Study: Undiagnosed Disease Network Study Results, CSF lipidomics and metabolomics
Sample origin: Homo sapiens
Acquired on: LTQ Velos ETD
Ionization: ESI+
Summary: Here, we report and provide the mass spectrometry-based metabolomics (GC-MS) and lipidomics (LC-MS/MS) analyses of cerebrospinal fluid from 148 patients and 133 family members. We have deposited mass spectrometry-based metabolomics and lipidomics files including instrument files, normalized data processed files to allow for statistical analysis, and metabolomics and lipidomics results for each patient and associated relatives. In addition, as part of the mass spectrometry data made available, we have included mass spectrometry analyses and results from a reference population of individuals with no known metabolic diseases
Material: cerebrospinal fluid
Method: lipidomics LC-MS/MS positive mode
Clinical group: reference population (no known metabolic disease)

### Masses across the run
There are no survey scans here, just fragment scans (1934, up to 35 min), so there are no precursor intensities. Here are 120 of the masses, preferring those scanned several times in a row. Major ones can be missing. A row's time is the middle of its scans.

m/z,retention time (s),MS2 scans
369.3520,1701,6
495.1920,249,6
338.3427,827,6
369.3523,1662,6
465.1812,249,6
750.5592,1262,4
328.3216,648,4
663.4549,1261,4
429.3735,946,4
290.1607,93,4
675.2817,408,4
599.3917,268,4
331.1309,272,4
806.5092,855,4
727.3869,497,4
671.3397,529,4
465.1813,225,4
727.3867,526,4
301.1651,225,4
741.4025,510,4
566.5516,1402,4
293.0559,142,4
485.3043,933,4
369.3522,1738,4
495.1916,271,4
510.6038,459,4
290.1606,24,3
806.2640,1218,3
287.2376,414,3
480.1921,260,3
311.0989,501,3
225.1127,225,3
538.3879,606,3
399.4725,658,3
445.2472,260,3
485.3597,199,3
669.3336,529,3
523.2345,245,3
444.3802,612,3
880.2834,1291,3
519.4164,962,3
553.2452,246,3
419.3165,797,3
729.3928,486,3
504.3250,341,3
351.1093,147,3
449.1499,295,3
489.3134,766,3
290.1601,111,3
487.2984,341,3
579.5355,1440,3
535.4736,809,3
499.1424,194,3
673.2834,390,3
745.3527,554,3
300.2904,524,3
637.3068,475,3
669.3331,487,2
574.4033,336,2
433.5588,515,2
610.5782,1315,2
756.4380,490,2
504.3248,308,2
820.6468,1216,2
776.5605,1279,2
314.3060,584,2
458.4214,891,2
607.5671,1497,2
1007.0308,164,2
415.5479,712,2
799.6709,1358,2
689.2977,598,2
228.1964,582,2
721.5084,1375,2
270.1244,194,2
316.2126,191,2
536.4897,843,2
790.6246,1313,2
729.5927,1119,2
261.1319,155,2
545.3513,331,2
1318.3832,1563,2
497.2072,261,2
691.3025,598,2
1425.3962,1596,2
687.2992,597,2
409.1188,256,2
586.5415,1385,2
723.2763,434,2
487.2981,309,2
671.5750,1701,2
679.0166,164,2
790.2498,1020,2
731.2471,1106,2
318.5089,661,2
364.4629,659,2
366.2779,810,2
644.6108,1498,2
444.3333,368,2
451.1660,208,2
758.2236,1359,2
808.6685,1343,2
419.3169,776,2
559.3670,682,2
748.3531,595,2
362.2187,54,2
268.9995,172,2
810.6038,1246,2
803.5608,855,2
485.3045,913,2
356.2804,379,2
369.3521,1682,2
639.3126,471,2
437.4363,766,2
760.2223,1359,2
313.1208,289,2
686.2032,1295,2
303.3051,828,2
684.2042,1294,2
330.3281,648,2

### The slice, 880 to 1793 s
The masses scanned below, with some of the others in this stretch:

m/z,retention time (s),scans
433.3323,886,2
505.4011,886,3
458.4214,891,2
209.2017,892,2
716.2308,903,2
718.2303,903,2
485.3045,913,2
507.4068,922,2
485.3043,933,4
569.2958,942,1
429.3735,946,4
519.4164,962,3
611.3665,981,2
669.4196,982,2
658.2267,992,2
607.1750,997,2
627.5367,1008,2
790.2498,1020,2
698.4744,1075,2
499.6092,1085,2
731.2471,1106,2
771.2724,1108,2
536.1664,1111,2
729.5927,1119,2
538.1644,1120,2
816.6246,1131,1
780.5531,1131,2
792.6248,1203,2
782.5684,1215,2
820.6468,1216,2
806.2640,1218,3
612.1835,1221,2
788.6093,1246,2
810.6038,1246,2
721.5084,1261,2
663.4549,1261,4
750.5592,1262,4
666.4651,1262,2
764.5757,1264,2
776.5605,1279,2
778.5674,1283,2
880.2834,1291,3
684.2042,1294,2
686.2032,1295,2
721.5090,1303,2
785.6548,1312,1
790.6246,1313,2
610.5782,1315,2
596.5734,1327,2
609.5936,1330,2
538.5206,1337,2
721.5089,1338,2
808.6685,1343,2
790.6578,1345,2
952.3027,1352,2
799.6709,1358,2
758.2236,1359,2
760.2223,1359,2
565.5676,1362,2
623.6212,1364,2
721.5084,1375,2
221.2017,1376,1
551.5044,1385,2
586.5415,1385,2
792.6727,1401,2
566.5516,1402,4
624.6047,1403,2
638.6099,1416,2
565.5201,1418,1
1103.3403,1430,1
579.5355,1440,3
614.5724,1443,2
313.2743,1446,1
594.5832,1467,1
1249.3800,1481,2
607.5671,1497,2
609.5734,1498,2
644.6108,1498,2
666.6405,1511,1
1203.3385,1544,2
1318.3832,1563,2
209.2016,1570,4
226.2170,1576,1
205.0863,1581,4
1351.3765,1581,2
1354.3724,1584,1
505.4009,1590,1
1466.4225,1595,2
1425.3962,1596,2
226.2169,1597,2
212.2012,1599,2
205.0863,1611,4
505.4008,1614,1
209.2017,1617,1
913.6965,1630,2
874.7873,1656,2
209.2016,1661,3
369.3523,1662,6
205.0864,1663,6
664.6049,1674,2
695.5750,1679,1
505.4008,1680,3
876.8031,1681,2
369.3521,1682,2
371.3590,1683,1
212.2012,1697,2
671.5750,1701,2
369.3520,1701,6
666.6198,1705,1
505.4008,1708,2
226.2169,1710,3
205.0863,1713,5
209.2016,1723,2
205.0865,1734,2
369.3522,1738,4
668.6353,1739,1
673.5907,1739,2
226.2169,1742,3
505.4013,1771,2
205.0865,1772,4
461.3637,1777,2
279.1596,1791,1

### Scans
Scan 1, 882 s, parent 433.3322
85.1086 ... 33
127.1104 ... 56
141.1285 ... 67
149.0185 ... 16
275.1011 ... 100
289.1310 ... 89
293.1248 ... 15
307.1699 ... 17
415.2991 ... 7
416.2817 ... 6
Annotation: Best ion formula, uncertain: C27H45O4+. A better scan would help confirm this. Some main peaks are unassigned, so the spectrum may be mixed.

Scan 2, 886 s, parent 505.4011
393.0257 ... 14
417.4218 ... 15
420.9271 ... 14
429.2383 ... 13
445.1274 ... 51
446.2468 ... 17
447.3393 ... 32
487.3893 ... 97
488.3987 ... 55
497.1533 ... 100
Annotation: Best ion formula, uncertain: C30H53N2O4+.

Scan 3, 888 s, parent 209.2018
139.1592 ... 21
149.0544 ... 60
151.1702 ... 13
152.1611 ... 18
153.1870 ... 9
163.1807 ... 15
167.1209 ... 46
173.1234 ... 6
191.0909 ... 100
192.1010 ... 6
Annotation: Likely siloxane background ion. A better scan would help confirm this. Estimated probability 0.87.

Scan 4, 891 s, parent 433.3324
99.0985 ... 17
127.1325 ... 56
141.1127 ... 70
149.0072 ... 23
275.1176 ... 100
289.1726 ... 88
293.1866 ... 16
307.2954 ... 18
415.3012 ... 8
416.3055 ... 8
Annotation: Best ion formula, uncertain: C27H45O4+. A better scan would help confirm this. Some main peaks are unassigned, so the spectrum may be mixed.

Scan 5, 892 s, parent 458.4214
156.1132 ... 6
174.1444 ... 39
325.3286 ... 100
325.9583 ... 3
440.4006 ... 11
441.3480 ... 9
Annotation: Best ion formula, uncertain: C27H56NO4+. A better scan would help confirm this.

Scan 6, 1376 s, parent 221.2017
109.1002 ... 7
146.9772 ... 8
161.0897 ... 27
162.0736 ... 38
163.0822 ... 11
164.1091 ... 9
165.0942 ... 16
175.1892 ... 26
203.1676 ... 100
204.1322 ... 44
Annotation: Best ion formula, uncertain: C14H25N2+.

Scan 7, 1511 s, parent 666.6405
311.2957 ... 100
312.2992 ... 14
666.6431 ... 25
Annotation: Best ion formula, uncertain: C42H84NO4+. Estimated probability 0.64.
Fragment ions:
- 311.2957 C20H39O2+
- 666.6431 precursor

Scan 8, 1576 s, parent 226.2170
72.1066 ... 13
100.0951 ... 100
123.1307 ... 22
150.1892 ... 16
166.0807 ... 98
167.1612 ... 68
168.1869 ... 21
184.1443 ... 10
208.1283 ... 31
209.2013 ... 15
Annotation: Best ion formula, uncertain: C14H28NO+. A better scan would help confirm this. Some main peaks are unassigned, so the spectrum may be mixed.

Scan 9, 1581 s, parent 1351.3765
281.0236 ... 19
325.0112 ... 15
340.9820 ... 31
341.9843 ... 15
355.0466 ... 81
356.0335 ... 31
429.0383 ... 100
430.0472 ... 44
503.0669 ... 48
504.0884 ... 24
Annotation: Likely siloxane background ion. A better scan would help confirm this. Estimated probability 0.93.

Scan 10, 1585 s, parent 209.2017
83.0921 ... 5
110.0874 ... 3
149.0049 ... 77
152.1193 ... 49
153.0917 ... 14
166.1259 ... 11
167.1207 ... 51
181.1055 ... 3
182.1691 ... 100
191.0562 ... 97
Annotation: Composition C13H25N2+; not identified further. A better scan would help confirm this.

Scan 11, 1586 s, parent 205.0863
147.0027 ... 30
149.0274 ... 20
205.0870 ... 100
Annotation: Best ion formula, uncertain: C12H13O3+. A better scan would help confirm this.

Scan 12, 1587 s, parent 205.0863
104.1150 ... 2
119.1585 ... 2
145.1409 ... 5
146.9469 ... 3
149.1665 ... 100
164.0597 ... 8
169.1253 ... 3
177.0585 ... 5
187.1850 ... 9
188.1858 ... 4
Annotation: Best ion formula, uncertain: C12H13O3+. A better scan would help confirm this. Some main peaks are unassigned, so the spectrum may be mixed.

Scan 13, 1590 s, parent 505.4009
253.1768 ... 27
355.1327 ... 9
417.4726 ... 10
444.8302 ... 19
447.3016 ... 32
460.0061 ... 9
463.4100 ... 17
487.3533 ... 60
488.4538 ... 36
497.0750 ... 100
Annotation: Best ion formula, uncertain: C30H53N2O4+. A better scan would help confirm this.

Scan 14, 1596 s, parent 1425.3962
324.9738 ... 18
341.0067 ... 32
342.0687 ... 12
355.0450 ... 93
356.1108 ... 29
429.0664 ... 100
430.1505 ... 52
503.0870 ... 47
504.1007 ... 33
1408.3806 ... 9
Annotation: Likely siloxane background ion. A better scan would help confirm this. Estimated probability 0.93.

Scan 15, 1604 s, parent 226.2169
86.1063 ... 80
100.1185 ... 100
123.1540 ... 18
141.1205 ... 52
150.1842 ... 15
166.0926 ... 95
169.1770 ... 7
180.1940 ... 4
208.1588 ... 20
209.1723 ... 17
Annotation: Best ion formula, uncertain: C14H28NO+. A better scan would help confirm this. Some main peaks are unassigned, so the spectrum may be mixed.

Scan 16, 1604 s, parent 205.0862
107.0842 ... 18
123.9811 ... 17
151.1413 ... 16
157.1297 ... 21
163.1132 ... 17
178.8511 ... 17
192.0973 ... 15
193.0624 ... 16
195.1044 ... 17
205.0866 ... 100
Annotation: Composition C12H13O3+; not identified further. A better scan would help confirm this.

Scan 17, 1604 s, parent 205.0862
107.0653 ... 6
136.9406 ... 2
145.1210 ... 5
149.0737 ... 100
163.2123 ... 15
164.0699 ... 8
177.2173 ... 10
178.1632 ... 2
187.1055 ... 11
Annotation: Composition C12H13O3+; not identified further. A better scan would help confirm this. Some main peaks are unassigned, so the spectrum may be mixed.

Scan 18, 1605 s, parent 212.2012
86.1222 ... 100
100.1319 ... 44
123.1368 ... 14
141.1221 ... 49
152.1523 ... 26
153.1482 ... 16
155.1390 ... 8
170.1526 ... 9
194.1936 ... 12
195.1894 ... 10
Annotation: Best ion formula, uncertain: C13H26NO+. Some main peaks are unassigned, so the spectrum may be mixed.

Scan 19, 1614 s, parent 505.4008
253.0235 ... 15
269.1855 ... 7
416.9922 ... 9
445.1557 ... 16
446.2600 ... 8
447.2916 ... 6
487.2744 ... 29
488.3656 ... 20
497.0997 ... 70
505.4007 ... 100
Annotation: Best ion formula, uncertain: C30H53N2O4+. A better scan would help confirm this.

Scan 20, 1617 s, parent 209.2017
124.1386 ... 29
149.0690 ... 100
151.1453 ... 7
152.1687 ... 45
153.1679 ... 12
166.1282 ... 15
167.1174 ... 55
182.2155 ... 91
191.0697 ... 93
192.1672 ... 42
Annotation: Composition C13H25N2+; not identified further. A better scan would help confirm this.

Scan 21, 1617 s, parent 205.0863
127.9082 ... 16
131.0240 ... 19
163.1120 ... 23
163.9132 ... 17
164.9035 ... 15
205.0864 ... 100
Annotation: Best ion formula, uncertain: C12H13O3+.

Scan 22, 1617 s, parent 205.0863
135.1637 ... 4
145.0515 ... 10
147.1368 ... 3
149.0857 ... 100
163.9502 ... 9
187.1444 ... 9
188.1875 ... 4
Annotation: Best ion formula, uncertain: C12H13O3+. A better scan would help confirm this. Some main peaks are unassigned, so the spectrum may be mixed.

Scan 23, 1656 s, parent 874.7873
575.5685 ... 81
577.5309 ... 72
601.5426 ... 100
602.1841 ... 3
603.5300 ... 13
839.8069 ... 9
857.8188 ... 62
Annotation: Best ion formula, uncertain: C55H104NO6+.

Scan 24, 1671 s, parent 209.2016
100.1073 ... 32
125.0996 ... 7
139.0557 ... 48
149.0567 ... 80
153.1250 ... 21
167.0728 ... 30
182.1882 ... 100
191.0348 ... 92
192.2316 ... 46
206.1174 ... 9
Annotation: Composition C13H25N2+; not identified further. A better scan would help confirm this.

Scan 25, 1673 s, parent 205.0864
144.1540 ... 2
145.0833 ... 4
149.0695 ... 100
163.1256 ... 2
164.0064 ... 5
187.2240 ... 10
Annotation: Best ion formula, uncertain: C12H13O3+. A better scan would help confirm this. Some main peaks are unassigned, so the spectrum may be mixed.

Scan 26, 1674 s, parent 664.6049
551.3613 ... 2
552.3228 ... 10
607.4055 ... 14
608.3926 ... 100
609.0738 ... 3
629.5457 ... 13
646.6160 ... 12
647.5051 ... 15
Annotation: Likely inorganic or metal-containing ion. Estimated probability 0.80.

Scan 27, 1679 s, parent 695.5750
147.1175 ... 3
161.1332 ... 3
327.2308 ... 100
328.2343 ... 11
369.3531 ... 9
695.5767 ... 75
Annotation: Probably CE 20:4, C47H76O2, as [M+Na]+. Estimated probability 0.80.
Fragment ions:
- 327.2308 C20H32NaO2+
- 369.3531 C27H45+
- 695.5767 precursor

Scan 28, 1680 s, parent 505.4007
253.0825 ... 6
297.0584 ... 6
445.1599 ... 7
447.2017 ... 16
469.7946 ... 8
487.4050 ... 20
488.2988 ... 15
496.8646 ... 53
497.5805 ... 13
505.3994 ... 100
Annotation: Best ion formula, uncertain: C30H53N2O4+. A better scan would help confirm this.

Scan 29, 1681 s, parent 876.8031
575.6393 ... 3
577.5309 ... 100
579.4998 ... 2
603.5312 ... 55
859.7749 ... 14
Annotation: Best ion formula, uncertain: C55H106NO6+. A better scan would help confirm this.

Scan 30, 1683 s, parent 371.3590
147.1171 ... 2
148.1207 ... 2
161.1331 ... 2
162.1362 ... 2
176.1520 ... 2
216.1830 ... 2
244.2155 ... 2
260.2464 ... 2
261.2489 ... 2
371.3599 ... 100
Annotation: By mass alone: 161.1331 C12H17+, 147.1171 C11H15+.

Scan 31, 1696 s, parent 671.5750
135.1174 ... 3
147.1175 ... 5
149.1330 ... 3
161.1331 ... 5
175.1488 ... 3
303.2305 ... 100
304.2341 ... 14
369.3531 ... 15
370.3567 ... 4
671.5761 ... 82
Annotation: Tentatively the lipid CE 18:2 (C45H76O2, [M+Na]+). Estimated probability 0.57.
Fragment ions:
- 147.1175 C11H15+
- 161.1331 C12H17+
- 303.2305 C18H32NaO2+
- 369.3531 C27H45+
- 671.5761 precursor

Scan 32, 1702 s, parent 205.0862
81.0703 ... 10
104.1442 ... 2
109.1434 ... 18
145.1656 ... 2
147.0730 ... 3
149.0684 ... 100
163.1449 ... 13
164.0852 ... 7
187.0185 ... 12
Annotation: Composition C12H13O3+; not identified further. A better scan would help confirm this. Some main peaks are unassigned, so the spectrum may be mixed.

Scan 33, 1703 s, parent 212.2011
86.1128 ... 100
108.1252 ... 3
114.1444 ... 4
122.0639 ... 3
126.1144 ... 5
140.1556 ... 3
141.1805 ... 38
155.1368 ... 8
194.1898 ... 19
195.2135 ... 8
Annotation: Best ion formula, uncertain: C13H26NO+. A better scan would help confirm this.

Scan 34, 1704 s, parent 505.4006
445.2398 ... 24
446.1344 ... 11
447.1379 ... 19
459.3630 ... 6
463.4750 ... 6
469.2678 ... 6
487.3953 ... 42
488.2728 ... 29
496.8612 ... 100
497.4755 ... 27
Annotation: Best ion formula, uncertain: C30H53N2O4+. A better scan would help confirm this.

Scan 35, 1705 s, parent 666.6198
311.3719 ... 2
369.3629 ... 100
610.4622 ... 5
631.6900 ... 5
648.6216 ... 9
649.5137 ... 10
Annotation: Elutes with scan 31, and together they fit one molecule, C45H76O2, as [M+Na]+ there and [M+NH4]+ here. The ion is then C45H80NO2+.

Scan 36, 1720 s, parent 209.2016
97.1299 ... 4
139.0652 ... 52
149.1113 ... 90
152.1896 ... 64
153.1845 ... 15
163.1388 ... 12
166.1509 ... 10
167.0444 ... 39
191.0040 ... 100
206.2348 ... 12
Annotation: Composition C13H25N2+; not identified further. A better scan would help confirm this.

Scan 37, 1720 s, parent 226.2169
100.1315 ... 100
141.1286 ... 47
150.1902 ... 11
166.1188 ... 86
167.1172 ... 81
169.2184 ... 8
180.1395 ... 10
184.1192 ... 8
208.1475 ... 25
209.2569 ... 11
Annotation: Best ion formula, uncertain: C14H28NO+. A better scan would help confirm this.

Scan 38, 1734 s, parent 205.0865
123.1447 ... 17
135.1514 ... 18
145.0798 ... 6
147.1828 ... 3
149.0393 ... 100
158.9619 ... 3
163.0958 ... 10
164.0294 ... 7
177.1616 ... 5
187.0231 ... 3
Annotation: Composition C12H13O3+; not identified further.

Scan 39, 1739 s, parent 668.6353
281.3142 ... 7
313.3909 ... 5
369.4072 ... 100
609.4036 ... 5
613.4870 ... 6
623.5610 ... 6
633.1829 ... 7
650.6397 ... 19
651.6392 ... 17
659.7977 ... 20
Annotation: Composition C45H82NO2+; not identified further. A better scan would help confirm this.

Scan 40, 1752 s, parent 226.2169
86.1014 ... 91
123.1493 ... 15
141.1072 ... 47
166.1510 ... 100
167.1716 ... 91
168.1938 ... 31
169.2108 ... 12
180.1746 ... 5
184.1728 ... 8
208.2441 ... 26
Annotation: Best ion formula, uncertain: C14H28NO+. A better scan would help confirm this. Some main peaks are unassigned, so the spectrum may be mixed.

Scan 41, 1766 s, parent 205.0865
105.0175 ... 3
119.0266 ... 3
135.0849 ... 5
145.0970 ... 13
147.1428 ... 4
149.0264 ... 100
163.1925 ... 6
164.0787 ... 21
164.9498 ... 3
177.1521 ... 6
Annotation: Best ion formula, uncertain: C12H13O3+. A better scan would help confirm this. Some main peaks are unassigned, so the spectrum may be mixed.

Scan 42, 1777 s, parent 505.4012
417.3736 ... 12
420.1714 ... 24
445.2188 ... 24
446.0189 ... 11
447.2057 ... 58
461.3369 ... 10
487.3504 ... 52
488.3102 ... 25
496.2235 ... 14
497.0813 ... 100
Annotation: Best ion formula, uncertain: C30H53N2O4+. A better scan would help confirm this. Some main peaks are unassigned, so the spectrum may be mixed.

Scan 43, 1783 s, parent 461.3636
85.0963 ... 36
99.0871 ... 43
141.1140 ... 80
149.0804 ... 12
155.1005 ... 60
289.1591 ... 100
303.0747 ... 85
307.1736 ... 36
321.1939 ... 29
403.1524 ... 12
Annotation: Best ion formula, uncertain: C29H49O4+. A better scan would help confirm this. Some main peaks are unassigned, so the spectrum may be mixed.

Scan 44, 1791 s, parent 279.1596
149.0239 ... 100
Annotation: Likely formula C16H22O4 ([M+H]+, ion C16H23O4+). Estimated probability 0.84. Class: Benzene and substituted derivatives.
Fragment ions:
- 149.0239 C8H5O3+

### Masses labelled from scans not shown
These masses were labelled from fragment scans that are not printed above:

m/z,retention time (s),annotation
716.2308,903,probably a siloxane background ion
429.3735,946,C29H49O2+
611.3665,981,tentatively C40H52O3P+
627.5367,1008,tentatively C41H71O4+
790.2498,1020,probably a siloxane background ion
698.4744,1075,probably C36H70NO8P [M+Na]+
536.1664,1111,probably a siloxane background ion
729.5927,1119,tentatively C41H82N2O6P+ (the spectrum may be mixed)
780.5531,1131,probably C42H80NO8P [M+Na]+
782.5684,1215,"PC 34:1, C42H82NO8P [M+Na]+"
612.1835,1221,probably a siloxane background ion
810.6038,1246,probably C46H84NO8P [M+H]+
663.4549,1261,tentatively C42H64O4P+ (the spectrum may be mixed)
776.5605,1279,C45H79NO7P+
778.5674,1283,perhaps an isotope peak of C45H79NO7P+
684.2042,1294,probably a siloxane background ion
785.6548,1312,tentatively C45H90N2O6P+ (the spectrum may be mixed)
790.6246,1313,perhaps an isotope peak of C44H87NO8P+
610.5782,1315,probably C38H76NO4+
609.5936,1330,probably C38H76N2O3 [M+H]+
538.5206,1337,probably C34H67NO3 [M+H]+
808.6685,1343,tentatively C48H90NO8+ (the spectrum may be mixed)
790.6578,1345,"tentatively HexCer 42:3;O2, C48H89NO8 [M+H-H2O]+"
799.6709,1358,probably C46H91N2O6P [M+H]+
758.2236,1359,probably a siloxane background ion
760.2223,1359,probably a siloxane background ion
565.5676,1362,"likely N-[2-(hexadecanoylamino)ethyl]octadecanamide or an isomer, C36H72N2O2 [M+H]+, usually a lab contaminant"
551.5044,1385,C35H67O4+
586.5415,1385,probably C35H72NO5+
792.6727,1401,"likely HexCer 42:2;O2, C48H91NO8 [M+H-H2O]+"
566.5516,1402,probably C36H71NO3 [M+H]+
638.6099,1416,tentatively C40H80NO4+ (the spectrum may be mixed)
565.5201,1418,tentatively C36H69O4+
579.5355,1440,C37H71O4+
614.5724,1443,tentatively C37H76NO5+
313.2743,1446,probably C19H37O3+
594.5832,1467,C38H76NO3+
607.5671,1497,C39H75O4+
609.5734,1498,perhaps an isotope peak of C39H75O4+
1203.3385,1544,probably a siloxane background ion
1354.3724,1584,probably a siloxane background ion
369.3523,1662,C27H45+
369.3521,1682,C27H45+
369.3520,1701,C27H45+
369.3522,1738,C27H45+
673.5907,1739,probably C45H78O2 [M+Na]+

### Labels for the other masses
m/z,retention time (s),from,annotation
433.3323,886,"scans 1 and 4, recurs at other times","tentatively C27H45O4+ (the spectrum may be mixed) (perhaps background, or a peak's tail)"
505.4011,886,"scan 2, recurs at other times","tentatively C30H53N2O4+ (perhaps background, or a peak's tail)"
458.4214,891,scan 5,tentatively C27H56NO4+
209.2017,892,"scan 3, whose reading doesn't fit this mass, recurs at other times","no label (perhaps background, or a peak's tail)"
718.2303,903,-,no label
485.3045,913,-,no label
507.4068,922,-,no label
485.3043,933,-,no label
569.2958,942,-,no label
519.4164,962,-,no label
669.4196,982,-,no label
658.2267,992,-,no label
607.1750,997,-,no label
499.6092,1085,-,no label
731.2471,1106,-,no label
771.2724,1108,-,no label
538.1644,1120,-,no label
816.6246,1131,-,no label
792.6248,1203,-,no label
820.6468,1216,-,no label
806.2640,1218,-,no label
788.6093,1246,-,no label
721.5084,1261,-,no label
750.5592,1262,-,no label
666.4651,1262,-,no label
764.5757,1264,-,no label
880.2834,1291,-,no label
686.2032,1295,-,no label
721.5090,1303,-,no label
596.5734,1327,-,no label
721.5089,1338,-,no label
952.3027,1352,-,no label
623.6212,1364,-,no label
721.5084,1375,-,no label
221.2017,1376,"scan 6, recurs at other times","tentatively C14H25N2+ (perhaps background, or a peak's tail)"
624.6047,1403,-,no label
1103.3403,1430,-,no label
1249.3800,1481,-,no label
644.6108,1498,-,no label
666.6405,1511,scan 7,tentatively C42H84NO4+
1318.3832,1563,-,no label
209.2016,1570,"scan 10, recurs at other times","probably C13H25N2+ (perhaps background, or a peak's tail)"
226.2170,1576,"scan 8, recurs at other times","tentatively C14H28NO+ (the spectrum may be mixed) (perhaps background, or a peak's tail)"
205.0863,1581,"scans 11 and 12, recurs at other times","tentatively C12H13O3+ (perhaps background, or a peak's tail)"
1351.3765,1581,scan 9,probably a siloxane background ion
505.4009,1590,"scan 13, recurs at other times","tentatively C30H53N2O4+ (perhaps background, or a peak's tail)"
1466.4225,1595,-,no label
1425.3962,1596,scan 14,probably a siloxane background ion
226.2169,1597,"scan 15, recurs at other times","tentatively C14H28NO+ (the spectrum may be mixed) (perhaps background, or a peak's tail)"
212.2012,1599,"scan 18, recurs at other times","tentatively C13H26NO+ (the spectrum may be mixed) (perhaps background, or a peak's tail)"
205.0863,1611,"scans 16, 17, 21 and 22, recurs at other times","probably C12H13O3+ (perhaps background, or a peak's tail)"
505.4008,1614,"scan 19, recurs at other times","tentatively C30H53N2O4+ (perhaps background, or a peak's tail)"
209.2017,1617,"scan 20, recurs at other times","probably C13H25N2+ (perhaps background, or a peak's tail)"
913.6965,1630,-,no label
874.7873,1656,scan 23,tentatively C55H104NO6+
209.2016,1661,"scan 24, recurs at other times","probably C13H25N2+ (perhaps background, or a peak's tail)"
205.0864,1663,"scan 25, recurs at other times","tentatively C12H13O3+ (the spectrum may be mixed) (perhaps background, or a peak's tail)"
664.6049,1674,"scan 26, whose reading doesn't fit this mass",no label
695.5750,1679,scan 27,"likely CE 20:4, C47H76O2 [M+Na]+"
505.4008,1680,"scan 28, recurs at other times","tentatively C30H53N2O4+ (perhaps background, or a peak's tail)"
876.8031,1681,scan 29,tentatively C55H106NO6+
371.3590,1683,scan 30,no label
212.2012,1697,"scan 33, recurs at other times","tentatively C13H26NO+ (perhaps background, or a peak's tail)"
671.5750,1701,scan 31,"tentatively CE 18:2, C45H76O2 [M+Na]+"
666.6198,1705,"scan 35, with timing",probably [M+NH4]+ of the molecule that gives 671.5750 (tentatively CE 18:2)
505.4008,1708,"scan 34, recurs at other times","tentatively C30H53N2O4+ (perhaps background, or a peak's tail)"
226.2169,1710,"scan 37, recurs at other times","tentatively C14H28NO+ (perhaps background, or a peak's tail)"
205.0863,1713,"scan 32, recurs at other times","probably C12H13O3+ (the spectrum may be mixed) (perhaps background, or a peak's tail)"
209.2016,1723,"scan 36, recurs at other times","probably C13H25N2+ (perhaps background, or a peak's tail)"
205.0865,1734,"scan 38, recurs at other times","probably C12H13O3+ (perhaps background, or a peak's tail)"
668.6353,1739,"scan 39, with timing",probably [M+NH4]+ of the molecule that gives 673.5907 (C45H78O2)
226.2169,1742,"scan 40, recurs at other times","tentatively C14H28NO+ (the spectrum may be mixed) (perhaps background, or a peak's tail)"
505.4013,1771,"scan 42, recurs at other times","tentatively C30H53N2O4+ (the spectrum may be mixed) (perhaps background, or a peak's tail)"
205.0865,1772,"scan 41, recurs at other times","tentatively C12H13O3+ (the spectrum may be mixed) (perhaps background, or a peak's tail)"
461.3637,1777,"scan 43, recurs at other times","tentatively C29H49O4+ (the spectrum may be mixed) (perhaps background, or a peak's tail)"
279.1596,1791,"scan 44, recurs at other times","probably C16H22O4 [M+H]+ (perhaps background, or a peak's tail)"

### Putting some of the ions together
- At 1701 s, 2 masses probably come from one molecule, tentatively CE 18:2 (C45H76O2): 671.5750 [M+Na]+ and 666.6198 [M+NH4]+.
- At 1739 s, 2 masses probably come from one molecule, C45H78O2: 673.5907 [M+Na]+ and 668.6353 [M+NH4]+.